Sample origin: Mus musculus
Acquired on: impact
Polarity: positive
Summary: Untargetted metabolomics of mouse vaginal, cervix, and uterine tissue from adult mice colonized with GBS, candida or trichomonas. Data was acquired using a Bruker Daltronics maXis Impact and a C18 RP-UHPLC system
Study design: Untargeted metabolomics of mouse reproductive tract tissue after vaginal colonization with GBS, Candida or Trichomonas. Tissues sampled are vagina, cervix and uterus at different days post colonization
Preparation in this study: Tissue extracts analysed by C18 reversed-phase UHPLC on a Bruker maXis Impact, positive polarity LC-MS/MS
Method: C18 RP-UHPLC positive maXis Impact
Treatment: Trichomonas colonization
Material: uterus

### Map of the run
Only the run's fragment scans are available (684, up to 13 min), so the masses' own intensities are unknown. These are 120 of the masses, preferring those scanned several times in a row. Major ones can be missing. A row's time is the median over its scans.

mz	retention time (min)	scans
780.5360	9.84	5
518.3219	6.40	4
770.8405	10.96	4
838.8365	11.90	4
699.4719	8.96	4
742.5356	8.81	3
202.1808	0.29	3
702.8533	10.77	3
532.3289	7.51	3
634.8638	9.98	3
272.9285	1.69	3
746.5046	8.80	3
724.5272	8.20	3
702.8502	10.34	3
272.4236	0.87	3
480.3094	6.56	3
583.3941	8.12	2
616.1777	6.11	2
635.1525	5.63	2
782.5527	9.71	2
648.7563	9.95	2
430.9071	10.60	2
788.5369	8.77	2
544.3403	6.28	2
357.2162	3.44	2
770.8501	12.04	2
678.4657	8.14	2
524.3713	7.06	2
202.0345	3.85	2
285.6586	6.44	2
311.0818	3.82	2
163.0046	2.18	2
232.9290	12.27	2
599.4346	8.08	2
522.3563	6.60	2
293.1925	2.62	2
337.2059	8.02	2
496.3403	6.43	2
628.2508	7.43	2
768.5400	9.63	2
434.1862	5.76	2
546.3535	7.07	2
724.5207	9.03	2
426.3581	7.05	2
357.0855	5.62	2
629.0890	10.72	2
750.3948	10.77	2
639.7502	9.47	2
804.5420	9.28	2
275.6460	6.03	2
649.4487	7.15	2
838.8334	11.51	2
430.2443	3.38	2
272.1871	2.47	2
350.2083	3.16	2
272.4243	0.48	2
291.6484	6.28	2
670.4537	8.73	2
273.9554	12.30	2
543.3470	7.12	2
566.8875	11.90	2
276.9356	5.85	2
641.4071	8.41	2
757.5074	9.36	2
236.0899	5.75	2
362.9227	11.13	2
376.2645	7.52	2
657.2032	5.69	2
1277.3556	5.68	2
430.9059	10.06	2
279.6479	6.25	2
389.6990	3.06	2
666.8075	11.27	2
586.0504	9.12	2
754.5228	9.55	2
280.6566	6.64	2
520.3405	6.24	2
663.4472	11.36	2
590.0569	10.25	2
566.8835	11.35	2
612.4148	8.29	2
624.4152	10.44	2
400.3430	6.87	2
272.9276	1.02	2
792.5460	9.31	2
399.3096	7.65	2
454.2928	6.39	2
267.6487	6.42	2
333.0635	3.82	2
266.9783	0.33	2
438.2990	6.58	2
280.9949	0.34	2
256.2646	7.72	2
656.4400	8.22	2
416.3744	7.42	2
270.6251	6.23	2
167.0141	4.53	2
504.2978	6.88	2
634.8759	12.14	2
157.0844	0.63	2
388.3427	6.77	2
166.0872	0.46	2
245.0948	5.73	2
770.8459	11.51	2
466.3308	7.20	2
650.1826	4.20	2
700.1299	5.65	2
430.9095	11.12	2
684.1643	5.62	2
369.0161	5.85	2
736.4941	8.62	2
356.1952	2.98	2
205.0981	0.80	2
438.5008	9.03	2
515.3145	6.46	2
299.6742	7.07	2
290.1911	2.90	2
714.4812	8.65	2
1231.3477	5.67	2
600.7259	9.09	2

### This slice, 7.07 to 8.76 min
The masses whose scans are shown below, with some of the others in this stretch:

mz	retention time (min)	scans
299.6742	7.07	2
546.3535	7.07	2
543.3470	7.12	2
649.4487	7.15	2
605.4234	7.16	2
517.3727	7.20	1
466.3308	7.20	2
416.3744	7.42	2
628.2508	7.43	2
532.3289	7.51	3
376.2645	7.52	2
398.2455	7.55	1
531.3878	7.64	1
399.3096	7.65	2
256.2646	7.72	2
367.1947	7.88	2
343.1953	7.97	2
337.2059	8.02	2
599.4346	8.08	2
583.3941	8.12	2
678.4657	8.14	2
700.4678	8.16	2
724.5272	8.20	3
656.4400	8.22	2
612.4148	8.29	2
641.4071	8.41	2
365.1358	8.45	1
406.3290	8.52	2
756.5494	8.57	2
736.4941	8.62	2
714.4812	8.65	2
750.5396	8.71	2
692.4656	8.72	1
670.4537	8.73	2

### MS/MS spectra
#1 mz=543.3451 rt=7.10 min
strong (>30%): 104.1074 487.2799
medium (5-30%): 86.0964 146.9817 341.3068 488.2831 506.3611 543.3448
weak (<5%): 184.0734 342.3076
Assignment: Tentatively the lipid LPS 18:0 (C24H48NO9P, [M+NH4]+). This ion alone may not settle the call. (p = 0.50).
Peak assignments:
m/z 543.3448 precursor
m/z 487.2799 C20H44N2O9P+ (C4H8 lost)
m/z 341.3068 C21H41O3+
m/z 184.0734 C5H15NO4P+
m/z 104.1074 C5H14NO+
m/z 86.0964 C5H12N+

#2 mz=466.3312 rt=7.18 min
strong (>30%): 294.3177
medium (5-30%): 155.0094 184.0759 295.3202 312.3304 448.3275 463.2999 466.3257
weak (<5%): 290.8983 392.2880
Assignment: Probably LPE O-18:1, C23H48NO6P, as [M+H]+. A better scan would help confirm this. (p = 0.84).
Peak assignments:
m/z 466.3257 precursor
m/z 294.3177 C20H40N+

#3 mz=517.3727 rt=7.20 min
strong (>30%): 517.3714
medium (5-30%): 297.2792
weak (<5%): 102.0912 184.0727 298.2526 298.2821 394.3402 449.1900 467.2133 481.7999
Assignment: Tentative composition C26H54NaO8+. This ion alone may not settle the call. (p = 0.70).
Peak assignments:
m/z 517.3714 precursor
m/z 297.2792 C19H37O2+

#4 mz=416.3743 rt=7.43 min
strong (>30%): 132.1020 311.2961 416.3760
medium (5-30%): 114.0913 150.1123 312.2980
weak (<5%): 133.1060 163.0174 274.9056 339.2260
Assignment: [M+H]+ of C24H49NO4; a weak lead is CCCCCCCCCCCCCCCCCC(=O)OCCN(CCO)CCO or something close to it. (p = 0.62). Class: Fatty Acyls.
Peak assignments:
m/z 416.3760 precursor
m/z 311.2961 C20H39O2+
m/z 150.1123 C6H16NO3+
m/z 132.1020 C6H14NO2+
m/z 114.0913 C6H12NO+

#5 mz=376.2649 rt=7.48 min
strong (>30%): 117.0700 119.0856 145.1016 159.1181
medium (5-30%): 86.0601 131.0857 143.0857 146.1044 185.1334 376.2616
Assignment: C26H34NO+; most likely C26H33NO as [M+H]+. No structure assigned. (p = 0.87).
Peak assignments:
m/z 376.2616 precursor
m/z 185.1334 C14H17+
m/z 159.1181 C12H15+
m/z 145.1016 C11H13+
m/z 143.0857 C11H11+
m/z 131.0857 C10H11+
m/z 119.0856 C9H11+
m/z 117.0700 C9H9+
m/z 86.0601 C4H8NO+

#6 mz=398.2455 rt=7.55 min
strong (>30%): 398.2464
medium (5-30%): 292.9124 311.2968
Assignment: Comes out with scan 5, and the two masses fit one molecule, C26H33NO, as [M+H]+ there and [M+Na]+ here. So this ion is probably C26H33NNaO+.

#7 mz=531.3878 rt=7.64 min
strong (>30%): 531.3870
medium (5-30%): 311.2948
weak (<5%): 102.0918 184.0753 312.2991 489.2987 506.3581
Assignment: C27H56NaO8+; most likely C27H56O8 as [M+Na]+. No structure assigned. This ion alone may not settle the call. (p = 0.70).
Peak assignments:
m/z 531.3870 precursor
m/z 311.2948 C20H39O2+

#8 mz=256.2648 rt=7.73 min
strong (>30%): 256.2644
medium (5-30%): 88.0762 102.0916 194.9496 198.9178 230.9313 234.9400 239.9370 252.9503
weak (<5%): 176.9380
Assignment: C16H34NO+; most likely C16H33NO as [M+H]+. No structure assigned.

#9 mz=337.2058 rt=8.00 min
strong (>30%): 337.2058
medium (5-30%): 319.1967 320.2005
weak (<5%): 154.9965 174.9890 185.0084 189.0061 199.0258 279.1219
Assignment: C19H30ClN2O+; most likely C19H29ClN2O as [M+H]+. No structure assigned. A better scan would help confirm this. (p = 0.72).
Candidates for C19H29ClN2O [M+H]+, with the chance of each:
CN1CCN(CC(c2cccc(Cl)c2)C2(O)CCCCC2)CC1 (37%)
other (63%)
Peak assignments:
m/z 337.2058 precursor
m/z 320.2005 C19H29ClN2+•
m/z 319.1967 C19H28ClN2+ (H2O lost)

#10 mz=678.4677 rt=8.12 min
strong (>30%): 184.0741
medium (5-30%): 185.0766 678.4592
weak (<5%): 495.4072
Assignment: C35H69NO9P+; most likely C35H68NO9P as [M+H]+. No structure assigned. (p = 0.79).
Peak assignments:
m/z 495.4072 C30H55O5+
m/z 184.0741 C5H15NO4P+

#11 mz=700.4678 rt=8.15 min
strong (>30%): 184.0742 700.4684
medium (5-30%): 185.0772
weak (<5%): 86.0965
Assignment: Tentative composition C36H72KNO7P+. This ion alone may not settle the call. (p = 0.84)

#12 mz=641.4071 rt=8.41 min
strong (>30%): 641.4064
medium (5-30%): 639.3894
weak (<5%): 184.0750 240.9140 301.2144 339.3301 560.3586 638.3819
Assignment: Tentative composition C36H58NaO8+. A better scan would help confirm this.

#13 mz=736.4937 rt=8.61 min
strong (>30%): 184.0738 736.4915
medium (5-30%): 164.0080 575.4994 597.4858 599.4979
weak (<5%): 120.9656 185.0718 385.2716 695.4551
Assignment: Tentative composition C41H71NO8P+. A better scan would help confirm this. (p = 0.75).
Peak assignments:
m/z 736.4915 precursor
m/z 385.2716 C18H42O6P+
m/z 184.0738 C5H15NO4P+

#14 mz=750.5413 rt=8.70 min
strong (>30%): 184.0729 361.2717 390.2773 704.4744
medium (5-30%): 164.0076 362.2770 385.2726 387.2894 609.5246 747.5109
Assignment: Composition C43H77NO7P+; not identified further.

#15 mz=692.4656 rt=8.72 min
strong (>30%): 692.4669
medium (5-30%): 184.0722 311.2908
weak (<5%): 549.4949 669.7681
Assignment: Tentative composition C39H67NO7P+. A better scan would help confirm this.

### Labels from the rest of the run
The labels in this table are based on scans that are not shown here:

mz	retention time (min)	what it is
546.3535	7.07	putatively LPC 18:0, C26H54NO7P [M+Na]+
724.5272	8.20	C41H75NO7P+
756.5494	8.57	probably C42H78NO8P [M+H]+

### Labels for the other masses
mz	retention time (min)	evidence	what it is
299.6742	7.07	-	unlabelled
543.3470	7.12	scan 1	tentatively LPS 18:0, C24H48NO9P [M+NH4]+
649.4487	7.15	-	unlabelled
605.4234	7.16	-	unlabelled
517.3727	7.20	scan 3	tentatively C26H54NaO8+
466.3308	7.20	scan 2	likely LPE O-18:1, C23H48NO6P [M+H]+
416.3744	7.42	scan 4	tentatively CCCCCCCCCCCCCCCCCC(=O)OCCN(CCO)CCO or an isomer, C24H49NO4 [M+H]+, usually a lab contaminant
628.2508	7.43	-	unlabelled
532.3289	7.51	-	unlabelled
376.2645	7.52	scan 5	probably C26H33NO [M+H]+
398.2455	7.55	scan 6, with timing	probably [M+Na]+ of the molecule that gives 376.2645 (C26H33NO)
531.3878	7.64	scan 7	probably C27H56O8 [M+Na]+
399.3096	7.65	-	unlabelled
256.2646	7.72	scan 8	probably C16H33NO [M+H]+
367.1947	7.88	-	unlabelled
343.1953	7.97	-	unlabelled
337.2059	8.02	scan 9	probably C19H29ClN2O [M+H]+
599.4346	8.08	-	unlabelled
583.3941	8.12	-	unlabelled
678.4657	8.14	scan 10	probably C35H68NO9P [M+H]+
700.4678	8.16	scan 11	tentatively C36H72KNO7P+
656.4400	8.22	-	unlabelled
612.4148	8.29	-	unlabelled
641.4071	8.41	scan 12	tentatively C36H58NaO8+
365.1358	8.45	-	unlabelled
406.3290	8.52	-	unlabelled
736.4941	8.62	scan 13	tentatively C41H71NO8P+
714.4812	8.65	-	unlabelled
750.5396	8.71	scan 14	probably C43H77NO7P+
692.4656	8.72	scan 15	tentatively C39H67NO7P+
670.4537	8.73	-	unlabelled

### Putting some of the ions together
- At 7.52 min, 2 masses probably come from one molecule, C26H33NO: 376.2645 [M+H]+ and 398.2455 [M+Na]+.